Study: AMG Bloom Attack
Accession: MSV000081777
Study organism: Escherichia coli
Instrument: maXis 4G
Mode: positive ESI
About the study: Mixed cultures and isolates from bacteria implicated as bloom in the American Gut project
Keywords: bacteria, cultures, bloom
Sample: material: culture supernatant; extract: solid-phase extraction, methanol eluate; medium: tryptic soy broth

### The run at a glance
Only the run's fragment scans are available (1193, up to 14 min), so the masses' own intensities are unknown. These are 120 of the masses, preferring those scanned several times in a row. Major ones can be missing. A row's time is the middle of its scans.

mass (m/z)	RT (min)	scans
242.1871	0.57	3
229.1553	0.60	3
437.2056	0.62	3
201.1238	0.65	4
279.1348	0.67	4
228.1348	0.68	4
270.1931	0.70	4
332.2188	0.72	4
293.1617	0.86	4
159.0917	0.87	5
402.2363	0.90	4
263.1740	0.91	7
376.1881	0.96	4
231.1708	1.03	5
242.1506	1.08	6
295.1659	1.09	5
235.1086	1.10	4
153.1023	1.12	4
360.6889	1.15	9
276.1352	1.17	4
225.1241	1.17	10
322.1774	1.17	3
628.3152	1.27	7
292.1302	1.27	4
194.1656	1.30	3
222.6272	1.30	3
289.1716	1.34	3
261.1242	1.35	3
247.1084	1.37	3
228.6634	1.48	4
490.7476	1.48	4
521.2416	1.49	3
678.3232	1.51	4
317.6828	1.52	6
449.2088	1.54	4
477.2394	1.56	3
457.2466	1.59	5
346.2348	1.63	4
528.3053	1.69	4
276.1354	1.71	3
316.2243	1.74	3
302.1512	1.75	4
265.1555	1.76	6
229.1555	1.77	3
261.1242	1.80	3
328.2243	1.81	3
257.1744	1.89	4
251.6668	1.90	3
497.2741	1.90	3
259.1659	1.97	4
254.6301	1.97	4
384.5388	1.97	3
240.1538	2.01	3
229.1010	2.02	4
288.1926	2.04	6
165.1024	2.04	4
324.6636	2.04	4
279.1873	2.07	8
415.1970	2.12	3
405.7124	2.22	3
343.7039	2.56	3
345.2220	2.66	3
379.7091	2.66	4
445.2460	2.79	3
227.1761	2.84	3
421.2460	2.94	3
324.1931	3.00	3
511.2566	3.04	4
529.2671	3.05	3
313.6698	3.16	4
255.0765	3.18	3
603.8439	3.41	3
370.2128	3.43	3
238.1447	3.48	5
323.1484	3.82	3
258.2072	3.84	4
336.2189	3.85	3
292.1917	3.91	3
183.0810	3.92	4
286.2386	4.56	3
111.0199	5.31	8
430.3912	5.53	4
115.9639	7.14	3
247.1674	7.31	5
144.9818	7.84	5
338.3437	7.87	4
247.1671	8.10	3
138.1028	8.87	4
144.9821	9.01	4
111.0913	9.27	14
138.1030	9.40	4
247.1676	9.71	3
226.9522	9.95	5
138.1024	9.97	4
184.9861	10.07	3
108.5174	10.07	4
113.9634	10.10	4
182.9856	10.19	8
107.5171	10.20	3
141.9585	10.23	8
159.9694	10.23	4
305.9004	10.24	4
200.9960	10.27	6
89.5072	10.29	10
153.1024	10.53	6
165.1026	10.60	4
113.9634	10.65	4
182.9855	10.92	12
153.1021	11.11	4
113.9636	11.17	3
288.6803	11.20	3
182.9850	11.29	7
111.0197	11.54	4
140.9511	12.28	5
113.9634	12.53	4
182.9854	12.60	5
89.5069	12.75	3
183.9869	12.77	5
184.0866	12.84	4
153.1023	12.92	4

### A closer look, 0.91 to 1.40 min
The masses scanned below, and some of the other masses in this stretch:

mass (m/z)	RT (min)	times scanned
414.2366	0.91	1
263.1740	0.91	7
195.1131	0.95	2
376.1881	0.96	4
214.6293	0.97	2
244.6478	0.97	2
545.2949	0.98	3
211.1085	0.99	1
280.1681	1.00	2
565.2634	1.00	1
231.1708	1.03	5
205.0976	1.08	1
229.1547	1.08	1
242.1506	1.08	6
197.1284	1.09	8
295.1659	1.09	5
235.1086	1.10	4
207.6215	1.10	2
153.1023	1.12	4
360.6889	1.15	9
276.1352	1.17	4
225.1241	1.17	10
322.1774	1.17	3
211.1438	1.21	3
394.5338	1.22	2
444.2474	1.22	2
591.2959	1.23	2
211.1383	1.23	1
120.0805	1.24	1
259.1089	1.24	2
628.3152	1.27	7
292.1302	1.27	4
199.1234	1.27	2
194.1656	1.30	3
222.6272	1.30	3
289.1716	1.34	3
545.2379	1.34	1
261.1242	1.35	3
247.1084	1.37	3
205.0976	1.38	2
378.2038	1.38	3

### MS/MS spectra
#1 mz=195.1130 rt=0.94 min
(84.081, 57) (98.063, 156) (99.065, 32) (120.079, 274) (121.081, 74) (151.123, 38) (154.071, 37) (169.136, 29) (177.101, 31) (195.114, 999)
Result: Tentative composition C10H15N2O2+.
Peak formulas, by exact mass: 84.081 C5H10N+; 120.079 C8H10N+ (C2H5NO2 lost); 151.123 C9H15N2+ (CO2 lost); 177.101 C10H13N2O+ (H2O lost); 195.114 C10H15N2O2+ (precursor)

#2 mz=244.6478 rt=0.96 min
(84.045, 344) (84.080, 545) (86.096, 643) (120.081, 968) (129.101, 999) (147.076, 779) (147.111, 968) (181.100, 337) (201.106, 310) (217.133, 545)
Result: Formula: undetermined. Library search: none.

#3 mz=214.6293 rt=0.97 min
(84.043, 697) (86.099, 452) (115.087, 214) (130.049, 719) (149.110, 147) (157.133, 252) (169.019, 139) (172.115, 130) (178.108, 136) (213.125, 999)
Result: Formula: undetermined. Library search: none.

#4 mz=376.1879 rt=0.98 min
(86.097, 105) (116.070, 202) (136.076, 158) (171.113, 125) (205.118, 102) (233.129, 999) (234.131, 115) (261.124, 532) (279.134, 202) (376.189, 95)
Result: [M+H]+ of C19H25N3O5; probably Pro-Tyr-Pro, O=C(NC(Cc1ccc(O)cc1)C(=O)N1CCCC1C(=O)O)C1CCCN1 or a near isomer.
Peak formulas, by exact mass: 86.097 C5H12N+; 116.070 C5H10NO2+; 136.076 C8H10NO+; 171.113 C8H15N2O2+; 205.118 C8H17N2O4+; 233.129 C13H17N2O2+; 261.124 C14H17N2O3+; 279.134 C14H19N2O4+ (C5H7NO lost); 376.189 C19H26N3O5+ (precursor)

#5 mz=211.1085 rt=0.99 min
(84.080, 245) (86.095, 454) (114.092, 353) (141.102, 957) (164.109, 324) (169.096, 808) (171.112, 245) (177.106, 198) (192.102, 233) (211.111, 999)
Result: Likely formula C10H14N2O3 ([M+H]+, ion C10H15N2O3+). This scan alone may not settle the call.
Peak formulas, by exact mass: 84.080 C5H10N+; 86.095 C5H12N+; 114.092 C6H12NO+ (C4H3NO2 lost); 141.102 C7H13N2O+ (C3H2O2 lost); 169.096 C8H13N2O2+ (C2H2O lost)

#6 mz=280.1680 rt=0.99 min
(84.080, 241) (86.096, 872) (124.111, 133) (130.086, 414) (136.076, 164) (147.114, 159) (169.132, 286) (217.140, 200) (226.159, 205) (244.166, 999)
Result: By mass alone: 86.096 C5H12N+, 84.080 C5H10N+. Often a marker: 86.096 (leucine or isoleucine immonium), 84.080 (lysine or pipecolate immonium); isomers are possible. Candidate ion formulas, none certain: C11H26N3O3S+ 0.08. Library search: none.

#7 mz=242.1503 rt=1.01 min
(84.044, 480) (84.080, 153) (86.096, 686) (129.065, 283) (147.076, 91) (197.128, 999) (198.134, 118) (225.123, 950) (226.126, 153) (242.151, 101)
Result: Tentatively CC(C)CC1NC(=O)C(CCC(N)=O)NC1=O or a related isomer (C11H19N3O3, [M+H]+). Likely class: Carboxylic acids and derivatives.
Peak formulas, by exact mass: 84.044 C4H6NO+; 84.080 C5H10N+; 86.096 C5H12N+; 129.065 C5H9N2O2+; 147.076 C5H11N2O3+ (C6H9N lost); 197.128 C10H17N2O2+ (CH3NO lost); 225.123 C11H17N2O3+ (NH3 lost); 242.151 C11H20N3O3+ (precursor)

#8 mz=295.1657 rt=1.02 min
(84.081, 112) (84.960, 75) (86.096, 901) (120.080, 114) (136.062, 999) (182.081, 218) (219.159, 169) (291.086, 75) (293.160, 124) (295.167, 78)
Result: [M+H]+ of C15H22N2O4; probably H-Leu-Tyr-OH, CC(C)CC(N)C(=O)NC(Cc1ccc(O)cc1)C(=O)O or a near isomer. Likely class: Carboxylic acids and derivatives.
Peak formulas, by exact mass: 84.081 C5H10N+; 86.096 C5H12N+; 120.080 C8H10N+; 182.081 C9H12NO3+; 295.167 C15H23N2O4+ (precursor)
Ranked candidates for C15H22N2O4 [M+H]+: H-Leu-Tyr-OH, CC(C)CC(N)C(=O)NC(Cc1ccc(O)cc1)C(=O)O: 0.25; Ile-Tyr, CCC(C)C(N)C(=O)NC(Cc1ccc(O)cc1)C(=O)O: 0.13; something else: 0.62

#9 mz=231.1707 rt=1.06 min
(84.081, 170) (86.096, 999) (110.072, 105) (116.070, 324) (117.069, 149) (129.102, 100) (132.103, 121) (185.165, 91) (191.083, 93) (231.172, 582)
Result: Likely formula C11H22N2O3 ([M+H]+, ion C11H23N2O3+). Likely class: Carboxylic acids and derivatives.
Peak formulas, by exact mass: 84.081 C5H10N+; 86.096 C5H12N+; 116.070 C5H10NO2+; 117.069 C9H9+; 129.102 C6H13N2O+; 132.103 C6H14NO2+ (C5H9NO lost); 185.165 C10H21N2O+ (CH2O2 lost); 231.172 C11H23N2O3+ (precursor)

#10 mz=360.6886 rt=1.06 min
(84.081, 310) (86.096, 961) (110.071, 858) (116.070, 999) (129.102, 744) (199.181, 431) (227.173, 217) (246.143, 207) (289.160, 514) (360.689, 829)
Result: By mass alone: 116.070 C5H10NO2+, 86.096 C5H12N+, 84.081 C5H10N+. Often a marker: 86.096 (leucine or isoleucine immonium), 84.081 (lysine or pipecolate immonium); isomers are possible. Formula: undetermined. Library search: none.

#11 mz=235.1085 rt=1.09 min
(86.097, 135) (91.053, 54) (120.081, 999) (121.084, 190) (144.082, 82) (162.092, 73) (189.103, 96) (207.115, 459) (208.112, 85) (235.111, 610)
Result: By mass alone: 120.081 C8H10N+, 86.097 C5H12N+. Often a marker: 120.081 (phenylalanine immonium); isomers are possible. Formula: undetermined. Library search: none.

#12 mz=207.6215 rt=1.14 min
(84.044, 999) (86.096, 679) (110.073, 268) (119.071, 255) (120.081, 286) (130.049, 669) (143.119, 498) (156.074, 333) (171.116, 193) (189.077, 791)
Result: Formula: undetermined. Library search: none.

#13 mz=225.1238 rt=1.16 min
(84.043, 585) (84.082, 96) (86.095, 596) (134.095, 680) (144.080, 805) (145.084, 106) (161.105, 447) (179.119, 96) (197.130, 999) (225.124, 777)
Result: Likely formula C11H16N2O3 ([M+H]+, ion C11H17N2O3+).
Peak formulas, by exact mass: 84.043 C4H6NO+; 84.082 C5H10N+; 86.095 C5H12N+; 134.095 C9H12N+ (C2H5NO3 lost); 144.080 C10H10N+; 161.105 C10H13N2+ (CH2O2 + H2O lost); 179.119 C10H15N2O+ (CH2O2 lost); 197.130 C10H17N2O2+ (CO lost); 225.124 C11H17N2O3+ (precursor)
Ranked candidates for C11H18N2O4 [M+H-H2O]+: Pyroglutamylleucine, CC(C)CC(NC(=O)C1CCC(=O)N1)C(=O)O: 0.17; CC(C)CC1NC(=O)C(CCC(=O)O)NC1=O: 0.06; 3-(5-butan-2-yl-3,6-dioxopiperazin-2-yl)propanoic acid, CCC(C)C1NC(=O)C(CCC(=O)O)NC1=O: 0.04; something else: 0.73

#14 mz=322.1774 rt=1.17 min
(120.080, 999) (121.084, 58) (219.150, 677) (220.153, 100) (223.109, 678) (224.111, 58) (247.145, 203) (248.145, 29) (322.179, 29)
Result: [M+H]+ of C16H23N3O4; probably Val-Phe-Gly, CC(C)C(N)C(=O)NC(Cc1ccccc1)C(=O)NCC(=O)O or a near isomer. Likely class: Polypeptides.
Peak formulas, by exact mass: 120.080 C8H10N+; 219.150 C13H19N2O+; 223.109 C11H15N2O3+ (C5H9NO lost); 247.145 C14H19N2O2+ (C2H5NO2 lost); 322.179 C16H24N3O4+ (precursor)

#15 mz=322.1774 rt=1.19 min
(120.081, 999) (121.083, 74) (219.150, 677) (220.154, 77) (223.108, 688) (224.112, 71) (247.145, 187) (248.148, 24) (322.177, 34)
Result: [M+H]+ of C16H23N3O4; probably Val-Phe-Gly, CC(C)C(N)C(=O)NC(Cc1ccccc1)C(=O)NCC(=O)O or a near isomer. Likely class: Polypeptides.
Peak formulas, by exact mass: 120.081 C8H10N+; 219.150 C13H19N2O+; 223.108 C11H15N2O3+ (C5H9NO lost); 247.145 C14H19N2O2+ (C2H5NO2 lost); 322.177 C16H24N3O4+ (precursor)

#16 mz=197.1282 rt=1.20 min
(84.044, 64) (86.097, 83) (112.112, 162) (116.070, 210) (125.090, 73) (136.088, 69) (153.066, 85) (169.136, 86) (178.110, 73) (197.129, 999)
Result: Tentative composition C10H17N2O2+. This scan alone may not settle the call.
Peak formulas, by exact mass: 84.044 C4H6NO+; 86.097 C5H12N+; 112.112 C7H14N+ (C3H3NO2 lost); 116.070 C5H10NO2+ (C5H7N lost); 153.066 C7H9N2O2+ (C3H8 lost); 197.129 C10H17N2O2+ (precursor)

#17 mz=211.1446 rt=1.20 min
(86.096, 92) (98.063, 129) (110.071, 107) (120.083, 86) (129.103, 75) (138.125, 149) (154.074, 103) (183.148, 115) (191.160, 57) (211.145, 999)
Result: The ion is C11H19N2O2+. This scan alone may not settle the call.

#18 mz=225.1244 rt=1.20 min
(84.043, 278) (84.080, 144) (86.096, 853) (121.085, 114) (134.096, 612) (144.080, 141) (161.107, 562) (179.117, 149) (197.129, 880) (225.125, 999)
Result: Likely formula C11H16N2O3 ([M+H]+, ion C11H17N2O3+). Likely class: Carboxylic acids and derivatives.
Peak formulas, by exact mass: 84.043 C4H6NO+; 84.080 C5H10N+; 86.096 C5H12N+; 121.085 C5H13O3+; 134.096 C9H12N+ (C2H5NO3 lost); 144.080 C10H10N+; 161.107 C10H13N2+ (CH2O2 + H2O lost); 179.117 C10H15N2O+ (CH2O2 lost); 197.129 C10H17N2O2+ (CO lost); 225.125 C11H17N2O3+ (precursor)

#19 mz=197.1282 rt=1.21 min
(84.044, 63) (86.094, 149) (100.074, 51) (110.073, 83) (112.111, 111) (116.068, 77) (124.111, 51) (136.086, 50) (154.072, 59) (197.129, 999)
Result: Tentative composition C10H17N2O2+. This scan alone may not settle the call.

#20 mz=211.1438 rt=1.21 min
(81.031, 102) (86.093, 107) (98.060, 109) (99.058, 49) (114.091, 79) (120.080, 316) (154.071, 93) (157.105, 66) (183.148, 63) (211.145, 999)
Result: Tentative composition C11H19N2O2+.

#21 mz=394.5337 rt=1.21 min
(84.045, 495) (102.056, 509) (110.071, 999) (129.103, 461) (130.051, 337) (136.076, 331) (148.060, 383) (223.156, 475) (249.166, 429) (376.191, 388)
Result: By mass alone: 102.056 C4H8NO2+, 84.045 C4H6NO+. Often a marker: 84.045 (glutamate or glutamine fragment); isomers are possible. Formula: undetermined. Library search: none.

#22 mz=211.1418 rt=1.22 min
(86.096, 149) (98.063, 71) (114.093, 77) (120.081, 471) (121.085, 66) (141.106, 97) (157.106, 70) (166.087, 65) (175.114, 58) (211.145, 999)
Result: Tentatively Cyclo(proline-leucine), CC(C)CC1NC(=O)C2CCCN2C1=O or a related isomer (C11H18N2O2, [M+H]+). This scan alone may not settle the call.
Peak formulas, by exact mass: 86.096 C5H12N+; 114.093 C6H12NO+ (C5H7NO lost); 120.081 C8H10N+ (C3H9NO2 lost); 166.087 C9H12NO2+ (C2H7N lost); 211.145 C11H19N2O2+ (precursor)

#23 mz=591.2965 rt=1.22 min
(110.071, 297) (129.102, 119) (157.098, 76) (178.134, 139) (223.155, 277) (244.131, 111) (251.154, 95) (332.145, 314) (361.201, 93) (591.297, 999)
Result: Formula: undetermined. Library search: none.

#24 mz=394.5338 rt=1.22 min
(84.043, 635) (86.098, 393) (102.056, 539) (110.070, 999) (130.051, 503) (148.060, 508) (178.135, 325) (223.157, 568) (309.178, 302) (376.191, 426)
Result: By mass alone: 102.056 C4H8NO2+, 86.098 C5H12N+. Often a marker: 86.098 (leucine or isoleucine immonium); isomers are possible. Formula: undetermined. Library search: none.

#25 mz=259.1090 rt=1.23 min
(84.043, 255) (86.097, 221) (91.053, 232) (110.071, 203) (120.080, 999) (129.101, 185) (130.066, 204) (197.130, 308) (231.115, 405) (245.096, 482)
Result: Tentative composition C14H15N2O3+.
Peak formulas, by exact mass: 84.043 C4H6NO+; 91.053 C7H7+; 120.080 C8H10N+; 130.066 C9H8N+

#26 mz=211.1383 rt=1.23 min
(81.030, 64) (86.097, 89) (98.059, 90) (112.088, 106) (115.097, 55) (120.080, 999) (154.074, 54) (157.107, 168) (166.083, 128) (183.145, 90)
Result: Mass differences fit 3 H2O to 157.107. Formula: undetermined. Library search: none.

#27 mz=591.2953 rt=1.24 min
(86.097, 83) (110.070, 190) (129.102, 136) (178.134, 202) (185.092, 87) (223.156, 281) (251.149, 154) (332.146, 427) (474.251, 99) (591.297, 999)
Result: By mass alone: 86.097 C5H12N+. Often a marker: 86.097 (leucine or isoleucine immonium); isomers are possible. Formula: undetermined. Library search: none.

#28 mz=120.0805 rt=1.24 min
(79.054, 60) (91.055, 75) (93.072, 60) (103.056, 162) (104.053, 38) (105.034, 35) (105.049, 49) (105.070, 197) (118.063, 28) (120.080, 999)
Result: The ion is C8H10N+. This scan alone may not settle the call.

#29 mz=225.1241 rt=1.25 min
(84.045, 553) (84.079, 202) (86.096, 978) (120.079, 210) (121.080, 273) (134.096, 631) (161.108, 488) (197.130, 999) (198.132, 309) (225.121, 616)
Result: Tentative composition C11H17N2O3+.
Peak formulas, by exact mass: 84.045 C4H6NO+; 84.079 C5H10N+; 86.096 C5H12N+; 120.079 C8H10N+; 134.096 C9H12N+ (C2H5NO3 lost); 161.108 C10H13N2+ (CH2O2 + H2O lost); 197.130 C10H17N2O2+ (CO lost); 225.121 C11H17N2O3+ (precursor)
Ranked candidates: Pyroglutamylleucine, CC(C)CC(NC(=O)C1CCC(=O)N1)C(=O)O as [M+H-H2O]+: 0.14; Cc1[nH]cnc1C1(C(=O)O)CCC(O)CC1 as [M+H]+: 0.04; something else: 0.82

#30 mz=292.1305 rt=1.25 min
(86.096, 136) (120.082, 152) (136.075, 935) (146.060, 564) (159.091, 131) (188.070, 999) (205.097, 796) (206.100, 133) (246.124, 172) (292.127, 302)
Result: [M+H]+ of C14H17N3O4; probably NC(CO)C(=O)NC(Cc1c[nH]c2ccccc12)C(=O)O or a near isomer. Likely class: Carboxylic acids and derivatives.
Peak formulas, by exact mass: 86.096 C5H12N+; 136.075 C8H10NO+; 146.060 C9H8NO+; 159.091 C10H11N2+; 188.070 C11H10NO2+; 205.097 C11H13N2O2+ (C3H5NO2 lost); 246.124 C13H16N3O2+ (CH2O2 lost); 292.127 C14H18N3O4+ (precursor)

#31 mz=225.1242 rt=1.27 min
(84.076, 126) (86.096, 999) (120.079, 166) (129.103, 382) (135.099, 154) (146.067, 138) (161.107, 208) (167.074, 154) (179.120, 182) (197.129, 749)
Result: Tentative composition C11H17N2O3+.
Peak formulas, by exact mass: 86.096 C5H12N+; 120.079 C8H10N+; 129.103 C6H13N2O+ (C5H4O2 lost); 161.107 C10H13N2+ (CH2O2 + H2O lost); 197.129 C10H17N2O2+ (CO lost)

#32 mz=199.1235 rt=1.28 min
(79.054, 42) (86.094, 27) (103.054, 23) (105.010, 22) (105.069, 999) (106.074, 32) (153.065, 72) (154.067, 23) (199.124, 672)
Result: The ion is C13H15N2+. This scan alone may not settle the call.
Peak formulas, by exact mass: 79.054 C6H7+; 105.069 C8H9+ (C5H6N2 lost); 199.124 C13H15N2+ (precursor)
Ranked candidates: 1-[(3-methylphenyl)methyl]pyridin-1-ium-2-amine, Cc1cccc(C[n+]2ccccc2N)c1 as [M]+: 0.40; 1-[(3-methylphenyl)methyl]pyridin-4-imine, Cc1cccc(Cn2ccc(=N)cc2)c1 as [M+H]+: 0.11; 1-[(2-methylphenyl)methyl]pyridin-4-imine, Cc1ccccc1Cn1ccc(=N)cc1 as [M+H]+: 0.07; something else: 0.42

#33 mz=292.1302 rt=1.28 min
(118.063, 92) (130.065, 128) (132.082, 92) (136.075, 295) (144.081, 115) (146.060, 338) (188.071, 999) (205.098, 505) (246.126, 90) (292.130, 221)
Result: [M+H]+ of C14H17N3O4; probably NC(CO)C(=O)NC(Cc1c[nH]c2ccccc12)C(=O)O or a near isomer. Likely class: Carboxylic acids and derivatives.
Peak formulas, by exact mass: 130.065 C9H8N+; 132.082 C9H10N+; 136.075 C8H10NO+; 144.081 C10H10N+; 146.060 C9H8NO+; 188.071 C11H10NO2+; 205.098 C11H13N2O2+ (C3H5NO2 lost); 292.130 C14H18N3O4+ (precursor)

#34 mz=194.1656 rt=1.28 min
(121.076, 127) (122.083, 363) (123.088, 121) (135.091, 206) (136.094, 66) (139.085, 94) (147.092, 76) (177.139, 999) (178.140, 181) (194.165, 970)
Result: Likely formula C11H19N3 ([M+H]+, ion C11H20N3+). This scan alone may not settle the call.
Peak formulas, by exact mass: 121.076 C7H9N2+ (C4H11N lost); 135.091 C8H11N2+ (C3H9N lost); 177.139 C11H17N2+ (NH3 lost); 194.165 C11H20N3+ (precursor)

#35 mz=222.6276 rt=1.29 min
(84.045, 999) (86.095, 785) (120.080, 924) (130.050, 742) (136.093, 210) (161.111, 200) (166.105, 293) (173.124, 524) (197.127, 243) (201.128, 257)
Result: Formula: undetermined. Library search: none.

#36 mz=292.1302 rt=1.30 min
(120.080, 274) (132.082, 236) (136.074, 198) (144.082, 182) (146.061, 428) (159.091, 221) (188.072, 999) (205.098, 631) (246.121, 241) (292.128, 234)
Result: [M+H]+ of C14H17N3O4; probably NC(CO)C(=O)NC(Cc1c[nH]c2ccccc12)C(=O)O or a near isomer. Likely class: Carboxylic acids and derivatives.
Peak formulas, by exact mass: 120.080 C8H10N+; 132.082 C9H10N+; 136.074 C8H10NO+; 144.082 C10H10N+; 146.061 C9H8NO+; 159.091 C10H11N2+; 188.072 C11H10NO2+; 205.098 C11H13N2O2+ (C3H5NO2 lost); 292.128 C14H18N3O4+ (precursor)

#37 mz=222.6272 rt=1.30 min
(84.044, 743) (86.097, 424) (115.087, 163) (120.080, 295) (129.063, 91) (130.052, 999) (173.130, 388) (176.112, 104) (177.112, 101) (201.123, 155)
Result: Formula: undetermined. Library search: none.

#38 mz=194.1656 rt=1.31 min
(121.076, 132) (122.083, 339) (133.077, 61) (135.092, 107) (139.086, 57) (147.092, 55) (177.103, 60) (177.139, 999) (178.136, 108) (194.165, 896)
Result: Likely formula C11H19N3 ([M+H]+, ion C11H20N3+). This scan alone may not settle the call.
Peak formulas, by exact mass: 121.076 C7H9N2+ (C4H11N lost); 135.092 C8H11N2+ (C3H9N lost); 177.139 C11H17N2+ (NH3 lost); 194.165 C11H20N3+ (precursor)

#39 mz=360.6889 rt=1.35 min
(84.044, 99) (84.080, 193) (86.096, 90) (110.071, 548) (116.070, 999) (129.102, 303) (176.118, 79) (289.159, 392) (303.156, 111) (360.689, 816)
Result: By mass alone: 116.070 C5H10NO2+, 86.096 C5H12N+, 84.080 C5H10N+. Often a marker: 84.080 (lysine or pipecolate immonium); isomers are possible. Formula: undetermined. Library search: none.

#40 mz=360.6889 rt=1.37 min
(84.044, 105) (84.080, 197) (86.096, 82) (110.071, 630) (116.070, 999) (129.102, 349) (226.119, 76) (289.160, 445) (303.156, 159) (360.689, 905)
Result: By mass alone: 116.070 C5H10NO2+, 86.096 C5H12N+, 84.080 C5H10N+. Often a marker: 84.080 (lysine or pipecolate immonium); isomers are possible. Formula: undetermined. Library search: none.

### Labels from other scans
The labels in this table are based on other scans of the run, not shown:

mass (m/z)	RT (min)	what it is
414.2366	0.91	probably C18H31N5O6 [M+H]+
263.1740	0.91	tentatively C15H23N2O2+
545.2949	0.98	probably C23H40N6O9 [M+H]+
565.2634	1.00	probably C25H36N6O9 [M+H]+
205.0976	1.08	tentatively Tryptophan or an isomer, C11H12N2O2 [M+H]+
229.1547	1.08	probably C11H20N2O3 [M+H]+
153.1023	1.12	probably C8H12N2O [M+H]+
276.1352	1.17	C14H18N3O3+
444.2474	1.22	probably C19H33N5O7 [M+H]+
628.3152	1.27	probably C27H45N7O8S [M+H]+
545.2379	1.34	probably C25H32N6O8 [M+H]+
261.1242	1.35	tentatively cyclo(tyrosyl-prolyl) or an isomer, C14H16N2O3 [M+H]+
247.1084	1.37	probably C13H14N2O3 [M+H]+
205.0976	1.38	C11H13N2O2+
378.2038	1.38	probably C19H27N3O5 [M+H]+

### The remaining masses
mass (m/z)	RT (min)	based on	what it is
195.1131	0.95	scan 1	tentatively C10H15N2O2+
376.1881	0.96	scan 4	likely Pro-Tyr-Pro or an isomer, C19H25N3O5 [M+H]+
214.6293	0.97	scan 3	not assigned
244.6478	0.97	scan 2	not assigned
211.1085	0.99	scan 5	probably C10H14N2O3 [M+H]+
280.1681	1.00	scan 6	not assigned
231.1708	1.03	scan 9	probably C11H22N2O3 [M+H]+
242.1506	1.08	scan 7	tentatively CC(C)CC1NC(=O)C(CCC(N)=O)NC1=O or an isomer, C11H19N3O3 [M+H]+
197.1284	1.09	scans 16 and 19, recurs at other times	tentatively C10H17N2O2+ (perhaps background, or a peak's tail)
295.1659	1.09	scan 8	likely H-Leu-Tyr-OH or an isomer, C15H22N2O4 [M+H]+
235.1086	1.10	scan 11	not assigned
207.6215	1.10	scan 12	not assigned
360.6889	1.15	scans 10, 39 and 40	not assigned
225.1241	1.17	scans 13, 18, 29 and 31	probably C11H16N2O3 [M+H]+
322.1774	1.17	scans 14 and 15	likely Val-Phe-Gly or an isomer, C16H23N3O4 [M+H]+
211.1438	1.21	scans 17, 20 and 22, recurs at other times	tentatively Cyclo(proline-leucine) or an isomer, C11H18N2O2 [M+H]+ (perhaps background, or a peak's tail)
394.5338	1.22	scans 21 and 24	not assigned
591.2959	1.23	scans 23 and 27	not assigned
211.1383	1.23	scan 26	not assigned
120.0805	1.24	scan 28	probably C8H10N+
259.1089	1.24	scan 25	tentatively C14H15N2O3+
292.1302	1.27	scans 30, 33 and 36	likely NC(CO)C(=O)NC(Cc1c[nH]c2ccccc12)C(=O)O or an isomer, C14H17N3O4 [M+H]+
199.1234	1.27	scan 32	probably C13H15N2+
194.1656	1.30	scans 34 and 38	probably C11H19N3 [M+H]+
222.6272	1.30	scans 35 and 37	not assigned
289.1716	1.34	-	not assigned